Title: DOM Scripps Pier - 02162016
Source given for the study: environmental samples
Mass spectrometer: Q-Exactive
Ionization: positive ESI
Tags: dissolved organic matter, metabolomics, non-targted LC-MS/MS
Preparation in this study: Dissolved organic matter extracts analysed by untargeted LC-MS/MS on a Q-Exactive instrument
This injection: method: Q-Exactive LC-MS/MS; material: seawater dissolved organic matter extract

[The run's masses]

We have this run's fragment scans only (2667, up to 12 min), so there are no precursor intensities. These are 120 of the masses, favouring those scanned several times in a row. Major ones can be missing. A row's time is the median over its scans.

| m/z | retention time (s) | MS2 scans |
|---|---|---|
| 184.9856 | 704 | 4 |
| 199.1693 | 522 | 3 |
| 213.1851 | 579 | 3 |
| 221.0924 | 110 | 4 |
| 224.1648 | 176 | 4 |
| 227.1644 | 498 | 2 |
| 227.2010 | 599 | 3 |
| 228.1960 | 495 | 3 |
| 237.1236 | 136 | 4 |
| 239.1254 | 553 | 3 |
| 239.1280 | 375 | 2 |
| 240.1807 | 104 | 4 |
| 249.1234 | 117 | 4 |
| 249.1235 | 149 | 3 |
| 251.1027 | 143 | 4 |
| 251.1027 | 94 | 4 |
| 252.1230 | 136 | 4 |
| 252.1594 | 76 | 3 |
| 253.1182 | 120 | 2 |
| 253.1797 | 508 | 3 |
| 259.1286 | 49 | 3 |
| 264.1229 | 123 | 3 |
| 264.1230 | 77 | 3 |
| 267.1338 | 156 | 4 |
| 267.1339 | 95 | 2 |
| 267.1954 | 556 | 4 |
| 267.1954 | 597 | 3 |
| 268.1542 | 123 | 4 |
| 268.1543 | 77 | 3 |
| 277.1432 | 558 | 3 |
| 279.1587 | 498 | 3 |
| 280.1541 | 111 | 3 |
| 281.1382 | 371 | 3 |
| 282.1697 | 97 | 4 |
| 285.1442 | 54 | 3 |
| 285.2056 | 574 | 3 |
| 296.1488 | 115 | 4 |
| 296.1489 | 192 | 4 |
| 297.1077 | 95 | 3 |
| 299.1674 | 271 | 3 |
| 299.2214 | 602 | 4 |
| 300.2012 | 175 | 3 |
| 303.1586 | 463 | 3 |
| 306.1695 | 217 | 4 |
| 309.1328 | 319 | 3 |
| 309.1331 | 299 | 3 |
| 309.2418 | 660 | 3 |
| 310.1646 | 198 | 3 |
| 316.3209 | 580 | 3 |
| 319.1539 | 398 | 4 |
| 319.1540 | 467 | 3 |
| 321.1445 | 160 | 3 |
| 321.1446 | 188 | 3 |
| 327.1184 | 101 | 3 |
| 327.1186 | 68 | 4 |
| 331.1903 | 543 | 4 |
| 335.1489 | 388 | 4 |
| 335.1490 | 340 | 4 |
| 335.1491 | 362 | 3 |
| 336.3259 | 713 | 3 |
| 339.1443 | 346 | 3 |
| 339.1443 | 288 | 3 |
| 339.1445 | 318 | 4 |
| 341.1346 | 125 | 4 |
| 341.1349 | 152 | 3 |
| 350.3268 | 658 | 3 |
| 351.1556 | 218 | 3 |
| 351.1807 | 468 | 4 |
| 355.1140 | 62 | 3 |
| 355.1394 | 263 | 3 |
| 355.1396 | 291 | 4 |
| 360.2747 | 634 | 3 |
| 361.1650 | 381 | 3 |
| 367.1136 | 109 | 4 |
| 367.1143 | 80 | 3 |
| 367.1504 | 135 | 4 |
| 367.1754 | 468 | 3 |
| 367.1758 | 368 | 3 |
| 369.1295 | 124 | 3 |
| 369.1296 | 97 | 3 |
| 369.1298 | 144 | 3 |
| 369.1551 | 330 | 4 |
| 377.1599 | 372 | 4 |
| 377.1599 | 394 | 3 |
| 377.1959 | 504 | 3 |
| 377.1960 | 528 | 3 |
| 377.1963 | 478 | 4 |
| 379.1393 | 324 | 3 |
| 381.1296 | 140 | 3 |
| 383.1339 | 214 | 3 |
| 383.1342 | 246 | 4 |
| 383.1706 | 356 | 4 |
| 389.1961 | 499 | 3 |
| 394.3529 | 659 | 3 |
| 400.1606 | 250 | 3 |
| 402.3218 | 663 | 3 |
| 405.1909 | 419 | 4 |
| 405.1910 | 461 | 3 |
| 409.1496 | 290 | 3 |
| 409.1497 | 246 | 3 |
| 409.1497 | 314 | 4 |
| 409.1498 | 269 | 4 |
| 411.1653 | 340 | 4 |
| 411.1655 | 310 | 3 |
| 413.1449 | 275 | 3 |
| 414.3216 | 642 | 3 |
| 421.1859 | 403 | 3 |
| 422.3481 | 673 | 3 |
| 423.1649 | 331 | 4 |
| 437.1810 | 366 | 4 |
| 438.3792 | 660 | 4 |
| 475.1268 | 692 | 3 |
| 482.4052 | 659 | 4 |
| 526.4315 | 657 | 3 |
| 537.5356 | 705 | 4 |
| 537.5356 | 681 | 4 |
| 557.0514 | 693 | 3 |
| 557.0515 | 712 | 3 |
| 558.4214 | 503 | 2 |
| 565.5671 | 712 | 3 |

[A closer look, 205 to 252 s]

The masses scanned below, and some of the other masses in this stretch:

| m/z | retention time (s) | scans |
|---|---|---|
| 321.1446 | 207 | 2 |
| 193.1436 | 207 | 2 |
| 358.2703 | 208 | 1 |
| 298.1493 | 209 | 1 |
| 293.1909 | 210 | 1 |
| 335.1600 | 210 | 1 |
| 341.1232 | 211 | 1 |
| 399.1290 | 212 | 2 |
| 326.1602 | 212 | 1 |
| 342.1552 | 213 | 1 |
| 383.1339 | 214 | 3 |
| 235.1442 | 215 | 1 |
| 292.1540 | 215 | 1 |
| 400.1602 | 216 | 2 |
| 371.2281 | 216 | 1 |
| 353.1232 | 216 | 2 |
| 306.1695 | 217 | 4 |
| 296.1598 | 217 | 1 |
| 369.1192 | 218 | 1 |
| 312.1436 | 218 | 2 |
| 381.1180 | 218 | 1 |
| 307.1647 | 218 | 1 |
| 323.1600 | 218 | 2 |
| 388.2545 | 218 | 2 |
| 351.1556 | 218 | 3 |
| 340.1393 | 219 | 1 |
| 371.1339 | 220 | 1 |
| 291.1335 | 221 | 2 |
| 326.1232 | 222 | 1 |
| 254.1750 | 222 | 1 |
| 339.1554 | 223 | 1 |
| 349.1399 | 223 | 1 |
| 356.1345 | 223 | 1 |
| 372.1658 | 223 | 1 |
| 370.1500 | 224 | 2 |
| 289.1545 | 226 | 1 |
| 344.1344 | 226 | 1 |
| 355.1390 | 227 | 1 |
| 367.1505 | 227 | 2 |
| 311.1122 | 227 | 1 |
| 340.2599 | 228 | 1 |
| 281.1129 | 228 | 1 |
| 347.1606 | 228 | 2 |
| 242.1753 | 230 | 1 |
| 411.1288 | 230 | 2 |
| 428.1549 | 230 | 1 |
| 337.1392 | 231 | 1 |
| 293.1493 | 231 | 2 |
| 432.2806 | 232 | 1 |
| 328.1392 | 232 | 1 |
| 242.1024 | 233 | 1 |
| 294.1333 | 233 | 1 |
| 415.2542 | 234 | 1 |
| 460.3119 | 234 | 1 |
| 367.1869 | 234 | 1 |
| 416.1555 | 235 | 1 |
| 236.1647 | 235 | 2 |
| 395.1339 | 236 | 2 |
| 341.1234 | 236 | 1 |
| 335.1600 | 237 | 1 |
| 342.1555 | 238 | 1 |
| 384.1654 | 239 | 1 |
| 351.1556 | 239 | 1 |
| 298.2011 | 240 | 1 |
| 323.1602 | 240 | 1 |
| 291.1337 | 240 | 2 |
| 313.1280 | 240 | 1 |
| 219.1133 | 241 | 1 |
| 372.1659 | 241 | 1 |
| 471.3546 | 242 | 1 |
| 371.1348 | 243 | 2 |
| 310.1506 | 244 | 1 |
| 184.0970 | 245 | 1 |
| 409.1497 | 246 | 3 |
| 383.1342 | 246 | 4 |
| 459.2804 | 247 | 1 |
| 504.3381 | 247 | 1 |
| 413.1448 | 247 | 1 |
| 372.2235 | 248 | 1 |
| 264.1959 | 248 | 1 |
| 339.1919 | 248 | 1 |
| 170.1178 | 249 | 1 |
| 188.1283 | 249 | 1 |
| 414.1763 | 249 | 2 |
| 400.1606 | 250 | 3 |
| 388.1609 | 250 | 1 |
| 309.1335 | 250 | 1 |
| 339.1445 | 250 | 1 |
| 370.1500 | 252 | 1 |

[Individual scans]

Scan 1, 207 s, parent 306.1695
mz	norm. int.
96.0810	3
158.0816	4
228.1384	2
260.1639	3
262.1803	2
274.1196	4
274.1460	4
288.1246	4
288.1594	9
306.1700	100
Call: Ion C17H24NO4+, likely [M+H]+ of C17H23NO4; structure open.
Chance of each structure for C17H23NO4 [M+H]+:
- 9% COC1CC=C2CCN3CCCC4(O)COC(=O)C=C4C23C1
- 3% COC1CC=C2CCN3CCCC4(CO)OC(=O)C=C4C23C1
- 88% something else
Assigned peaks:
- m/z 96.0810 C6H10N+
- m/z 158.0816 C7H12NO3+ (C10H12O lost)
- m/z 228.1384 C15H18NO+ (C2H6O3 lost)
- m/z 260.1639 C16H22NO2+ (CH2O2 lost)
- m/z 262.1803 C16H24NO2+ (CO2 lost)
- m/z 274.1196 C16H18O4+•
- m/z 288.1594 C17H22NO3+ (H2O lost)
- m/z 306.1700 C17H24NO4+ precursor

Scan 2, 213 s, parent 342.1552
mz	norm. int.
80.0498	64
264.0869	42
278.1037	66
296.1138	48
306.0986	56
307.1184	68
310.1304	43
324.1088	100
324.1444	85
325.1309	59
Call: Neutral losses: H2O to 324.1444, CH4O to 310.1304, H2O + NH3 to 307.1184, C2H6O to 296.1138. Low-mass fragments fit 80.0498 C5H6N+. No formula scored well. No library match.

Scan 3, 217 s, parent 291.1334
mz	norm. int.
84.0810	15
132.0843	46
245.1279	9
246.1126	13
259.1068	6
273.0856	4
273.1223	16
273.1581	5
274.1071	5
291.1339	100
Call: Ion formula probably C15H19N2O4+. A better scan would help confirm this.

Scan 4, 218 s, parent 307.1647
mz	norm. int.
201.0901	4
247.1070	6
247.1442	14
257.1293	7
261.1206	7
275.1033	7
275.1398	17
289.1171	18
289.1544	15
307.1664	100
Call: Ion formula probably C16H23N2O4+.
Assigned peaks:
- m/z 247.1442 C14H19N2O2+ (C2H4O2 lost)
- m/z 257.1293 C15H17N2O2+
- m/z 275.1398 C15H19N2O3+ (CH4O lost)
- m/z 289.1544 C16H21N2O3+ (H2O lost)
- m/z 307.1664 C16H23N2O4+ precursor

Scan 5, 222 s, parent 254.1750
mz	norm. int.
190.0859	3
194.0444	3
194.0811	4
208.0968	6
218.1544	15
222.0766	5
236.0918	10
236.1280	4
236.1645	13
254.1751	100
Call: The ion is C14H24NO3+.
Assigned peaks:
- m/z 218.1544 C14H20NO+ (2 H2O lost)
- m/z 236.1645 C14H22NO2+ (H2O lost)
- m/z 254.1751 C14H24NO3+ precursor

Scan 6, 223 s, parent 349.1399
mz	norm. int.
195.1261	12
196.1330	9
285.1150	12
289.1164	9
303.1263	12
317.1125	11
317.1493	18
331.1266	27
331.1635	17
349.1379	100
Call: Ion formula probably C17H21N2O6+. This spectrum alone may not be enough to confirm it.

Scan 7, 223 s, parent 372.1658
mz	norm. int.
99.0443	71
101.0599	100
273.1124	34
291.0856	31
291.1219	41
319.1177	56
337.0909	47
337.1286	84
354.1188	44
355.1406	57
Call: The ion is C17H26NO8+.
Assigned peaks:
- m/z 99.0443 C5H7O2+
- m/z 101.0599 C5H9O2+
- m/z 273.1124 C16H17O4+
- m/z 291.0856 C15H15O6+
- m/z 319.1177 C17H19O6+ (2 H2O + NH3 lost)
- m/z 337.1286 C17H21O7+ (H2O + NH3 lost)
- m/z 355.1406 C17H23O8+ (NH3 lost)

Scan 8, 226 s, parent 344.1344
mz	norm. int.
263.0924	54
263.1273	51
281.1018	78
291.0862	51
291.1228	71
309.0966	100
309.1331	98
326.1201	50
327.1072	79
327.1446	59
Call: The ion is C15H22NO8+.
Assigned peaks:
- m/z 263.0924 C14H15O5+
- m/z 281.1018 C14H17O6+ (CH5NO2 lost)
- m/z 291.0862 C15H15O6+ (2 H2O + NH3 lost)
- m/z 309.0966 C15H17O7+ (H2O + NH3 lost)
- m/z 327.1072 C15H19O8+ (NH3 lost)

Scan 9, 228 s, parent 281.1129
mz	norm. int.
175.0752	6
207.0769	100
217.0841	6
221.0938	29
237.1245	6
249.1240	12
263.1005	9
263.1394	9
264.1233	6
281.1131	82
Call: Ion C13H17N2O5+, likely [M+H]+ of C13H16N2O5; structure open.
Assigned peaks:
- m/z 175.0752 C11H11O2+ (C2H6N2O3 lost)
- m/z 207.0769 C10H11N2O3+ (C3H6O2 lost)
- m/z 237.1245 C12H17N2O3+ (CO2 lost)
- m/z 281.1131 C13H17N2O5+ precursor

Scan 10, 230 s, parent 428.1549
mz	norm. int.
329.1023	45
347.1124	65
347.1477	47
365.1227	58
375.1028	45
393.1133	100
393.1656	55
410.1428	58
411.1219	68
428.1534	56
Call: Ion formula probably C19H26NO10+.

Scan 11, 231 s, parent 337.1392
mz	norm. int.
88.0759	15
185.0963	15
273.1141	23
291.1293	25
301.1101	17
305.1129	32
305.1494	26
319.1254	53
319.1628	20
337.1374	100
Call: Neutral losses: CH4O to 305.1129. Low-mass fragments fit 88.0759 C4H10NO+. No formula scored well. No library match.

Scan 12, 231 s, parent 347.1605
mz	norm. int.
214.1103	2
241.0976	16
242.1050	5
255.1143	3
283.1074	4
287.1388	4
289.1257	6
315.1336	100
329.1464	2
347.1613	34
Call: The ion is C18H23N2O5+.
Assigned peaks:
- m/z 241.0976 C14H13N2O2+ (C4H10O3 lost)
- m/z 283.1074 C16H15N2O3+
- m/z 315.1336 C17H19N2O4+ (CH4O lost)
- m/z 347.1613 C18H23N2O5+ precursor

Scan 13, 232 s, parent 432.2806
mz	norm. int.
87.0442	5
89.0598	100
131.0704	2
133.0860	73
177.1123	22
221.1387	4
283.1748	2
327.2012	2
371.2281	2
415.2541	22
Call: [M+NH4]+ of C18H38O10, probably Nonaethylene glycol, OCCOCCOCCOCCOCCOCCOCCOCCOCCO. Likely class: Organooxygen compounds.
Chance of each structure for C18H38O10 [M+NH4]+:
- 88% Nonaethylene glycol, OCCOCCOCCOCCOCCOCCOCCOCCOCCO
- 12% something else
Assigned peaks:
- m/z 87.0442 C4H7O2+
- m/z 89.0598 C4H9O2+
- m/z 133.0860 C6H13O3+
- m/z 177.1123 C8H17O4+
- m/z 415.2541 C18H39O10+ (NH3 lost)

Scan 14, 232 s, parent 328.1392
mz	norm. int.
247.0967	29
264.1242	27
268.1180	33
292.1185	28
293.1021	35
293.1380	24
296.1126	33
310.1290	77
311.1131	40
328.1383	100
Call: The ion is C15H22NO7+.
Assigned peaks:
- m/z 247.0967 C14H15O4+
- m/z 264.1242 C14H18NO4+ (CH2O2 + H2O lost)
- m/z 268.1180 C13H18NO5+ (C2H4O2 lost)
- m/z 292.1185 C15H18NO5+ (2 H2O lost)
- m/z 293.1021 C15H17O6+ (H2O + NH3 lost)
- m/z 296.1126 C14H18NO6+ (CH4O lost)
- m/z 310.1290 C15H20NO6+ (H2O lost)
- m/z 311.1131 C15H19O7+ (NH3 lost)
- m/z 328.1383 C15H22NO7+ precursor

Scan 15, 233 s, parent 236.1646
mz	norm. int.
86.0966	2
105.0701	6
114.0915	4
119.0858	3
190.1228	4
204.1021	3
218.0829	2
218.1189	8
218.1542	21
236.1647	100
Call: The ion is C14H22NO2+.
Assigned peaks:
- m/z 86.0966 C5H12N+ (C9H10O2 lost)
- m/z 105.0701 C8H9+ (C6H13NO2 lost)
- m/z 114.0915 C6H12NO+ (C8H10O lost)
- m/z 119.0858 C9H11+ (C5H11NO2 lost)
- m/z 190.1228 C12H16NO+ (C2H6O lost)
- m/z 218.1542 C14H20NO+ (H2O lost)
- m/z 236.1647 C14H22NO2+ precursor

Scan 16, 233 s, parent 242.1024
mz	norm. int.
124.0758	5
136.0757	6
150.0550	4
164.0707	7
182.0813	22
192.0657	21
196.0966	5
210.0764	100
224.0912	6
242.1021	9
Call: Ion C11H16NO5+, likely [M+H]+ of C11H15NO5; structure open.
Assigned peaks:
- m/z 124.0758 C7H10NO+ (C4H6O4 lost)
- m/z 136.0757 C8H10NO+ (C3H6O4 lost)
- m/z 150.0550 C8H8NO2+ (C3H8O3 lost)
- m/z 164.0707 C9H10NO2+ (C2H6O3 lost)
- m/z 182.0813 C9H12NO3+ (C2H4O2 lost)
- m/z 192.0657 C10H10NO3+
- m/z 196.0966 C10H14NO3+ (CH2O2 lost)
- m/z 210.0764 C10H12NO4+ (CH4O lost)
- m/z 224.0912 C11H14NO4+ (H2O lost)
- m/z 242.1021 C11H16NO5+ precursor

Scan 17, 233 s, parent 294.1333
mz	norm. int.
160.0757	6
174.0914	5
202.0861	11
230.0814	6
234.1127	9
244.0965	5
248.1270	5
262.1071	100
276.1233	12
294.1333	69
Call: The ion is C15H20NO5+.
Assigned peaks:
- m/z 160.0757 C10H10NO+ (C5H10O4 lost)
- m/z 174.0914 C11H12NO+ (C4H8O4 lost)
- m/z 202.0861 C12H12NO2+ (C3H8O3 lost)
- m/z 230.0814 C13H12NO3+
- m/z 234.1127 C13H16NO3+ (C2H4O2 lost)
- m/z 244.0965 C14H14NO3+
- m/z 262.1071 C14H16NO4+ (CH4O lost)
- m/z 276.1233 C15H18NO4+ (H2O lost)
- m/z 294.1333 C15H20NO5+ precursor

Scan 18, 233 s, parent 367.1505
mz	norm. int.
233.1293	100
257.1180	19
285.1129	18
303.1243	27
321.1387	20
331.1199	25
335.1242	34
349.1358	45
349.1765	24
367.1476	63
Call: Neutral losses: CH4O to 335.1242. No formula scored well. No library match.

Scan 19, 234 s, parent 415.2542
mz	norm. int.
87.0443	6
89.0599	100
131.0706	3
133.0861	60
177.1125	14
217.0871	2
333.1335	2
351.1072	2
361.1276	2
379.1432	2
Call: Comes out with scan 13, and the two masses fit one molecule, C18H38O10, as [M+NH4]+ there and [M+H]+ here. Formula C18H38O10, ion [M+H]+. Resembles Nonaethylene glycol (OCCOCCOCCOCCOCCOCCOCCOCCOCCO) but not peak for peak; possibly an isomer.
Assigned peaks:
- m/z 87.0443 C4H7O2+
- m/z 89.0599 C4H9O2+
- m/z 131.0706 C6H11O3+
- m/z 133.0861 C6H13O3+
- m/z 177.1125 C8H17O4+

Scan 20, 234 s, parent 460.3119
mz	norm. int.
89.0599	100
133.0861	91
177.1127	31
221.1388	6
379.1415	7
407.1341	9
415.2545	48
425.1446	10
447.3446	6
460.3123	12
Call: Ion C20H46NO10+, likely [M+NH4]+ of C20H42O10; structure open. Likely class: Organooxygen compounds.
Assigned peaks:
- m/z 89.0599 C4H9O2+
- m/z 133.0861 C6H13O3+
- m/z 177.1127 C8H17O4+
- m/z 221.1388 C10H21O5+
- m/z 415.2545 C18H39O10+ (C2H7N lost)
- m/z 460.3123 C20H46NO10+ precursor

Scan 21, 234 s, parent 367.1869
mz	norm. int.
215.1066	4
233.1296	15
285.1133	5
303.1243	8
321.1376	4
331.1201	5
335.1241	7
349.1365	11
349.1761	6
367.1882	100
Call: Ion formula probably C18H27N2O6+. This spectrum alone may not be enough to confirm it.
Assigned peaks:
- m/z 215.1066 C14H15O2+ (C4H12N2O4 lost)
- m/z 233.1296 C13H17N2O2+ (C5H10O4 lost)
- m/z 285.1133 C17H17O4+
- m/z 303.1243 C17H19O5+
- m/z 349.1761 C18H25N2O5+ (H2O lost)
- m/z 367.1882 C18H27N2O6+ precursor

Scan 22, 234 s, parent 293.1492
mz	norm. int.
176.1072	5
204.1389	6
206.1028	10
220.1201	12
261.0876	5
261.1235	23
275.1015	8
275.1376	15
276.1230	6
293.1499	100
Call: Ion C15H21N2O4+, likely [M+H]+ of C15H20N2O4; structure open.
Assigned peaks:
- m/z 176.1072 C11H14NO+ (C4H7NO3 lost)
- m/z 204.1389 C13H18NO+ (C2H3NO3 lost)
- m/z 220.1201 C12H16N2O2+•
- m/z 261.1235 C14H17N2O3+ (CH4O lost)
- m/z 276.1230 C15H18NO4+ (NH3 lost)
- m/z 293.1499 C15H21N2O4+ precursor

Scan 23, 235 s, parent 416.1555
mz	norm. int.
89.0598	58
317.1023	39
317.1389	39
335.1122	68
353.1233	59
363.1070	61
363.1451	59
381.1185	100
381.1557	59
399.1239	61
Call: Ion C18H26NO10+, likely [M+NH4]+ of C18H22O10; structure open.
Assigned peaks:
- m/z 89.0598 C4H9O2+
- m/z 317.1023 C17H17O6+
- m/z 335.1122 C17H19O7+
- m/z 353.1233 C17H21O8+ (CH5NO2 lost)
- m/z 363.1070 C18H19O8+ (2 H2O + NH3 lost)
- m/z 381.1185 C18H21O9+ (H2O + NH3 lost)

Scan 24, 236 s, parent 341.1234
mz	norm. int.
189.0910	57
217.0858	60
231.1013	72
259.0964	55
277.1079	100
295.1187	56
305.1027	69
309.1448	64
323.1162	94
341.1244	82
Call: Ion C16H21O8+, likely [M+H]+ of C16H20O8; structure open.
Assigned peaks:
- m/z 189.0910 C12H13O2+ (C4H8O6 lost)
- m/z 217.0858 C13H13O3+ (C3H8O5 lost)
- m/z 231.1013 C14H15O3+ (C2H6O5 lost)
- m/z 259.0964 C15H15O4+
- m/z 277.1079 C15H17O5+ (CH2O2 + H2O lost)
- m/z 295.1187 C15H19O6+ (CH2O2 lost)
- m/z 305.1027 C16H17O6+ (2 H2O lost)
- m/z 341.1244 C16H21O8+ precursor

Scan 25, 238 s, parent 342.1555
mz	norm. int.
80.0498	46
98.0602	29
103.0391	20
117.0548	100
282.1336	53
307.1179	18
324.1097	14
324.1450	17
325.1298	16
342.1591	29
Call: The ion is C16H24NO7+.
Assigned peaks:
- m/z 80.0498 C5H6N+
- m/z 98.0602 C5H8NO+
- m/z 103.0391 C4H7O3+
- m/z 117.0548 C5H9O3+
- m/z 282.1336 C14H20NO5+ (C2H4O2 lost)
- m/z 307.1179 C16H19O6+ (H2O + NH3 lost)
- m/z 324.1450 C16H22NO6+ (H2O lost)
- m/z 325.1298 C16H21O7+ (NH3 lost)
- m/z 342.1591 C16H24NO7+ precursor

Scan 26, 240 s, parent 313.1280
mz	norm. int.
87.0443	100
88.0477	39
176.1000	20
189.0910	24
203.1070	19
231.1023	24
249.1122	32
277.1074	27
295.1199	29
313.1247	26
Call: Ion C15H21O7+, likely [M+H]+ of C15H20O7; structure open.
Assigned peaks:
- m/z 87.0443 C4H7O2+
- m/z 189.0910 C12H13O2+ (C3H8O5 lost)
- m/z 203.1070 C13H15O2+ (C2H6O5 lost)
- m/z 231.1023 C14H15O3+
- m/z 249.1122 C14H17O4+ (CH2O2 + H2O lost)
- m/z 277.1074 C15H17O5+ (2 H2O lost)

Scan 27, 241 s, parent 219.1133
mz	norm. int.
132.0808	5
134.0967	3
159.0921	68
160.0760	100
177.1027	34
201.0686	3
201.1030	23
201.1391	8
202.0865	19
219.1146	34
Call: Tentatively N-Acetylserotonin, CC(=O)NCCc1c[nH]c2ccc(O)cc12 or a related isomer (C12H14N2O2, [M+H]+). Likely class: Indoles and derivatives.
Chance of each structure for C12H14N2O2 [M+H]+:
- 10% N-Acetylserotonin, CC(=O)NCCc1c[nH]c2ccc(O)cc12
- 9% N-[2-(2-oxo-1,3-dihydroindol-3-yl)ethyl]acetamide, CC(=O)NCCC1C(=O)Nc2ccccc21
- 4% 1-acetyl-1,2,3,3a,8,8ahexahydropyrrolo[2,3-b]indol-3a-ol, CC(=O)N1CCC2(O)c3ccccc3NC12
- 77% something else
Assigned peaks:
- m/z 132.0808 C9H10N+ (C3H5NO2 lost)
- m/z 159.0921 C10H11N2+ (C2H4O2 lost)
- m/z 160.0760 C10H10NO+ (C2H5NO lost)
- m/z 177.1027 C10H13N2O+ (C2H2O lost)
- m/z 201.1030 C12H13N2O+ (H2O lost)
- m/z 202.0865 C12H12NO2+ (NH3 lost)
- m/z 219.1146 C12H15N2O2+ precursor

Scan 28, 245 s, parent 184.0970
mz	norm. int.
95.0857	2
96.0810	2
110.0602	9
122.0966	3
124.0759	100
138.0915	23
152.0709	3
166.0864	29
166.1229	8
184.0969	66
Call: The ion is C9H14NO3+.
Assigned peaks:
- m/z 110.0602 C6H8NO+ (C3H6O2 lost)
- m/z 124.0759 C7H10NO+ (C2H4O2 lost)
- m/z 138.0915 C8H12NO+ (CH2O2 lost)
- m/z 166.0864 C9H12NO2+ (H2O lost)
- m/z 184.0969 C9H14NO3+ precursor

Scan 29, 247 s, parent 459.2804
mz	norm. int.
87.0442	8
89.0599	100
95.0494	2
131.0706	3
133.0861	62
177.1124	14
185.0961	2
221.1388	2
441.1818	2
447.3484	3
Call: decaethylene glycol, OCCOCCOCCOCCOCCOCCOCCOCCOCCOCCO; C20H42O11, [M+H]+. No standard was run. Likely class: Organooxygen compounds.
Chance of each structure for C20H42O11 [M+H]+:
- 91% decaethylene glycol, OCCOCCOCCOCCOCCOCCOCCOCCOCCOCCO
- 9% something else
Assigned peaks:
- m/z 87.0442 C4H7O2+
- m/z 89.0599 C4H9O2+
- m/z 133.0861 C6H13O3+
- m/z 177.1124 C8H17O4+

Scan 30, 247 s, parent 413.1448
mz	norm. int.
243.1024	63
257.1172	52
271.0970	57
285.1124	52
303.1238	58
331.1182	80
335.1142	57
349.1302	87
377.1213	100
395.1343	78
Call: Ion C19H25O10+, likely [M+H]+ of C19H24O10; structure open.
Assigned peaks:
- m/z 243.1024 C15H15O3+ (C4H10O7 lost)
- m/z 257.1172 C16H17O3+ (C3H8O7 lost)
- m/z 271.0970 C16H15O4+
- m/z 285.1124 C17H17O4+
- m/z 303.1238 C17H19O5+ (C2H6O5 lost)
- m/z 331.1182 C18H19O6+
- m/z 335.1142 C17H19O7+ (C2H6O3 lost)
- m/z 395.1343 C19H23O9+ (H2O lost)

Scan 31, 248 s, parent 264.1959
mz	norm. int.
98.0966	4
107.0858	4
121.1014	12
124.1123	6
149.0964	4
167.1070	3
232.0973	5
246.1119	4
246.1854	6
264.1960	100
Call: The ion is C16H26NO2+.
Assigned peaks:
- m/z 98.0966 C6H12N+ (C10H14O2 lost)
- m/z 107.0858 C8H11+ (C8H15NO2 lost)
- m/z 121.1014 C9H13+ (C7H13NO2 lost)
- m/z 124.1123 C8H14N+ (C8H12O2 lost)
- m/z 149.0964 C10H13O+ (C6H13NO lost)
- m/z 167.1070 C10H15O2+ (C6H11N lost)
- m/z 246.1854 C16H24NO+ (H2O lost)
- m/z 264.1960 C16H26NO2+ precursor

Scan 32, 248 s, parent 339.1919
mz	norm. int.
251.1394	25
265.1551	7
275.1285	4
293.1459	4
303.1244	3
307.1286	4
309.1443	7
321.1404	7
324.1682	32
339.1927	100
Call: Tentative formulas, best first: C17H27N2O5+, score 0.44. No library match.

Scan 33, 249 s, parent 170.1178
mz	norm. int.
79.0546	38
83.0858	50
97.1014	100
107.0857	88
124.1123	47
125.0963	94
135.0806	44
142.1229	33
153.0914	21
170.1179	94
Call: The ion is C9H16NO2+.
Assigned peaks:
- m/z 79.0546 C6H7+ (C3H9NO2 lost)
- m/z 83.0858 C6H11+ (C3H5NO2 lost)
- m/z 97.1014 C7H13+ (C2H3NO2 lost)
- m/z 107.0857 C8H11+ (CH5NO2 lost)
- m/z 124.1123 C8H14N+ (CH2O2 lost)
- m/z 125.0963 C8H13O+ (CH3NO lost)
- m/z 135.0806 C9H11O+ (H2O + NH3 lost)
- m/z 142.1229 C8H16NO+ (CO lost)
- m/z 153.0914 C9H13O2+ (NH3 lost)
- m/z 170.1179 C9H16NO2+ precursor

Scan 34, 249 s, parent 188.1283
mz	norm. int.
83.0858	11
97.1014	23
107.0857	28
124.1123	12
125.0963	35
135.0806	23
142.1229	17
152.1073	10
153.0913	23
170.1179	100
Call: [M+H]+ of C9H17NO3; best candidate, uncertain: 9-amino-9-oxononanoic acid, NC(=O)CCCCCCCC(=O)O. Likely class: Fatty Acyls.
Chance of each structure for C9H17NO3 [M+H]+:
- 53% 9-amino-9-oxononanoic acid, NC(=O)CCCCCCCC(=O)O
- 7% 8-amino-7-oxononanoic acid, CC(N)C(=O)CCCCCC(=O)O
- 5% 8-amino-2-methyl-8-oxooctanoic acid, CC(CCCCCC(N)=O)C(=O)O
- 35% something else
Assigned peaks:
- m/z 83.0858 C6H11+ (C3H7NO3 lost)
- m/z 97.1014 C7H13+ (C2H5NO3 lost)
- m/z 107.0857 C8H11+
- m/z 124.1123 C8H14N+ (CH2O2 + H2O lost)
- m/z 125.0963 C8H13O+ (CH5NO2 lost)
- m/z 135.0806 C9H11O+ (2 H2O + NH3 lost)
- m/z 142.1229 C8H16NO+ (CH2O2 lost)
- m/z 152.1073 C9H14NO+ (2 H2O lost)
- m/z 153.0913 C9H13O2+ (H2O + NH3 lost)
- m/z 170.1179 C9H16NO2+ (H2O lost)

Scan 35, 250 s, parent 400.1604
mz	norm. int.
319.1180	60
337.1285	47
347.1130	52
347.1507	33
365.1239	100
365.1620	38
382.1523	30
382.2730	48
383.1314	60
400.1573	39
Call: Ion C18H26NO9+, likely [M+NH4]+ of C18H22O9; structure open.
Assigned peaks:
- m/z 319.1180 C17H19O6+
- m/z 337.1285 C17H21O7+ (CH5NO2 lost)
- m/z 347.1130 C18H19O7+ (2 H2O + NH3 lost)
- m/z 365.1239 C18H21O8+ (H2O + NH3 lost)
- m/z 400.1573 C18H26NO9+ precursor

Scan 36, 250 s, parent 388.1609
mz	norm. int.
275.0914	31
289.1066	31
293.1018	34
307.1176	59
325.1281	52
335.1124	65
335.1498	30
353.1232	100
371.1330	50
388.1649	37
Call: Ion C17H26NO9+, likely [M+NH4]+ of C17H22O9; structure open. Likely class: Prenol lipids.
Assigned peaks:
- m/z 275.0914 C15H15O5+
- m/z 289.1066 C16H17O5+
- m/z 293.1018 C15H17O6+
- m/z 307.1176 C16H19O6+
- m/z 325.1281 C16H21O7+ (CH5NO2 lost)
- m/z 335.1124 C17H19O7+ (2 H2O + NH3 lost)
- m/z 353.1232 C17H21O8+ (H2O + NH3 lost)
- m/z 371.1330 C17H23O9+ (NH3 lost)
- m/z 388.1649 C17H26NO9+ precursor

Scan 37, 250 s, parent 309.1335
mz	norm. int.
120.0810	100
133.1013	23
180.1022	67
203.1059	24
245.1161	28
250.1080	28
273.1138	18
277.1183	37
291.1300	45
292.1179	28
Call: Neutral losses: C6H8O6 to 133.1013. Low-mass fragments fit 133.1013 C10H13+, 120.0810 C8H10N+. Possible markers: 120.0810 (phenylalanine immonium). No formula scored well. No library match.

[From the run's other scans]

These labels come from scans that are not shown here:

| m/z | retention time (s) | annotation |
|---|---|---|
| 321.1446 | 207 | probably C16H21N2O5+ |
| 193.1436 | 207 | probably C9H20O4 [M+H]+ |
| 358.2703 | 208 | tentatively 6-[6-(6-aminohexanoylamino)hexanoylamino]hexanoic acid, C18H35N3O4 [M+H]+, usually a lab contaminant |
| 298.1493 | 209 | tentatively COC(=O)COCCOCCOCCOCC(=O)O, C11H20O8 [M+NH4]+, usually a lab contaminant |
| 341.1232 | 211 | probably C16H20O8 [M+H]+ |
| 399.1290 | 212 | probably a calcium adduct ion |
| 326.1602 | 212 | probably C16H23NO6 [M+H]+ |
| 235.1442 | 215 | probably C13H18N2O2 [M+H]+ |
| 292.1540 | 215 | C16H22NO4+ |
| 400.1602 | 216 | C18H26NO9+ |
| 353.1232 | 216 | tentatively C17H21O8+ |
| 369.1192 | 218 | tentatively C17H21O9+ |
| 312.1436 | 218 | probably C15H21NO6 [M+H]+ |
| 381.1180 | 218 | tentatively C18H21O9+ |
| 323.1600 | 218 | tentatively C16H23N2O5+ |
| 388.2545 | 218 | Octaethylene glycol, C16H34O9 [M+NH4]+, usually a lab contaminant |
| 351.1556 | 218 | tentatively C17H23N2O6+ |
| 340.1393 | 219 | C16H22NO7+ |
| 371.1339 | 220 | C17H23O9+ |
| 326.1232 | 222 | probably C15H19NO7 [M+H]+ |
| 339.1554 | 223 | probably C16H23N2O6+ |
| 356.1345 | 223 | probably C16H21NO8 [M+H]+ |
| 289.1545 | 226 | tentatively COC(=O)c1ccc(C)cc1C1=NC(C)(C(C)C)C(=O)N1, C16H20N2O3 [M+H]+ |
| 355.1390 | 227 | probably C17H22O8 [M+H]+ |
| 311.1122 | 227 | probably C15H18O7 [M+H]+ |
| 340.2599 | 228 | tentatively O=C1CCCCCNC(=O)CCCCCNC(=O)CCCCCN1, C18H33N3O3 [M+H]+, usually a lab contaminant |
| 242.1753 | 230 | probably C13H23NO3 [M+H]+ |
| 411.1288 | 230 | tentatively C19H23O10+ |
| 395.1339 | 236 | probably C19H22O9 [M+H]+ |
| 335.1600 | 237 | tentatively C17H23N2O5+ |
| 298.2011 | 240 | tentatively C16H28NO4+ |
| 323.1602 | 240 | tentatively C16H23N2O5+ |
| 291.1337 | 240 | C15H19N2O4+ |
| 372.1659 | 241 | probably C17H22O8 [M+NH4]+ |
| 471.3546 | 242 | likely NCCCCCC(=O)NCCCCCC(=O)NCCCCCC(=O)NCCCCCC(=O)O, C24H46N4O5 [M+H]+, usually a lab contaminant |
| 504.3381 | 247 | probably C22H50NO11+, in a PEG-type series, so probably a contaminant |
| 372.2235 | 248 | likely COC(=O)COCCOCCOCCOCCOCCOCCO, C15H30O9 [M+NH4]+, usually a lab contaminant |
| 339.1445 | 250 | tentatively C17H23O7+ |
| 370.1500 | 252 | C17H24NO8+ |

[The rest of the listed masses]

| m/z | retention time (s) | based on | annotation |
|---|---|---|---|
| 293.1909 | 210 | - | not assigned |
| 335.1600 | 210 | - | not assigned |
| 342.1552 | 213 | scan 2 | not assigned |
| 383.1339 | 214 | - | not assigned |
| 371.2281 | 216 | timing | probably [M+H]+ of the molecule that gives 388.2545 (Octaethylene glycol), usually a lab contaminant |
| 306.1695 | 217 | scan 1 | probably C17H23NO4 [M+H]+ |
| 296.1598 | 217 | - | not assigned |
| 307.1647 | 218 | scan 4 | tentatively C16H23N2O4+ |
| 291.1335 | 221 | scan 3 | tentatively C15H19N2O4+ |
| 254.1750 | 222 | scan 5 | C14H24NO3+ |
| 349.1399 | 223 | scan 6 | tentatively C17H21N2O6+ |
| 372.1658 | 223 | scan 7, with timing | probably [M+NH4]+ of the molecule that gives 355.1390 (C17H22O8) |
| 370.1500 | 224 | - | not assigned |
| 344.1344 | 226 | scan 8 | C15H22NO8+ |
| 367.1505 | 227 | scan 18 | not assigned |
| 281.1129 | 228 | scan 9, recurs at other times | probably C13H16N2O5 [M+H]+ (perhaps background, or a peak's tail) |
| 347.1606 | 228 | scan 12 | C18H23N2O5+ |
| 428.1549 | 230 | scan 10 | tentatively C19H26NO10+ |
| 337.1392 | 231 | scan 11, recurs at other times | not assigned (perhaps background, or a peak's tail) |
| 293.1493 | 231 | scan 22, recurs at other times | probably C15H20N2O4 [M+H]+ (perhaps background, or a peak's tail) |
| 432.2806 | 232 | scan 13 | likely Nonaethylene glycol, C18H38O10 [M+NH4]+, usually a lab contaminant |
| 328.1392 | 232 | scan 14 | C15H22NO7+ |
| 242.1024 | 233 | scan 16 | probably C11H15NO5 [M+H]+ |
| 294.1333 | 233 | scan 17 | C15H20NO5+ |
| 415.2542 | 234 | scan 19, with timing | probably [M+H]+ of the molecule that gives 432.2806 (likely Nonaethylene glycol), usually a lab contaminant |
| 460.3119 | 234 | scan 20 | probably C20H42O10 [M+NH4]+, in a PEG-type series, so probably a contaminant |
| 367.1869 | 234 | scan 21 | tentatively C18H27N2O6+ |
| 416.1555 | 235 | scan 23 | probably C18H22O10 [M+NH4]+ |
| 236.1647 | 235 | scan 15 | C14H22NO2+ |
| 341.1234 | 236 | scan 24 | probably C16H20O8 [M+H]+ |
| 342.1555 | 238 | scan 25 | C16H24NO7+ |
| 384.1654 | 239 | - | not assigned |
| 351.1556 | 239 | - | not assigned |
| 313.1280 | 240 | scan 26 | probably C15H20O7 [M+H]+ |
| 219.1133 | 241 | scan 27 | tentatively N-Acetylserotonin or an isomer, C12H14N2O2 [M+H]+ |
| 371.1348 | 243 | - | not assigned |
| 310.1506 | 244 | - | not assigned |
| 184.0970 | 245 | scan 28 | C9H14NO3+ |
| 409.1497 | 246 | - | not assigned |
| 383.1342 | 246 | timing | probably [M+H]+ of the molecule that gives 400.1606 (C18H22O9) |
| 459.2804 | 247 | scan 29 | decaethylene glycol, C20H42O11 [M+H]+, usually a lab contaminant |
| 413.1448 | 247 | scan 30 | probably C19H24O10 [M+H]+ |
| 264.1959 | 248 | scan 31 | C16H26NO2+ |
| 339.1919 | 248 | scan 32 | not assigned |
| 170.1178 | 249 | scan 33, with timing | probably [M+H-H2O]+ of the molecule that gives 188.1283 (tentatively 9-amino-9-oxononanoic acid) |
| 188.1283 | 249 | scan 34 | tentatively 9-amino-9-oxononanoic acid, C9H17NO3 [M+H]+ |
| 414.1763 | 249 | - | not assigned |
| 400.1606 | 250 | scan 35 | probably C18H22O9 [M+NH4]+ |
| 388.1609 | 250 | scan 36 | probably C17H22O9 [M+NH4]+ |
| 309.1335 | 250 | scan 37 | not assigned |

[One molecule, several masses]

- At 218 s, 2 masses probably come from one molecule, Octaethylene glycol (C16H34O9), usually a lab contaminant: 388.2545 [M+NH4]+ and 371.2281 [M+H]+.
- At 227 s, 2 masses probably come from one molecule, C17H22O8: 355.1390 [M+H]+ and 372.1658 [M+NH4]+.
- At 232 s, 2 masses probably come from one molecule, likely Nonaethylene glycol (C18H38O10), usually a lab contaminant: 432.2806 [M+NH4]+ and 415.2542 [M+H]+.
- At 249 s, 2 masses probably come from one molecule, tentatively 9-amino-9-oxononanoic acid (C9H17NO3): 188.1283 [M+H]+ and 170.1178 [M+H-H2O]+.
- At 250 s, 2 masses probably come from one molecule, C18H22O9: 400.1606 [M+NH4]+ and 383.1342 [M+H]+.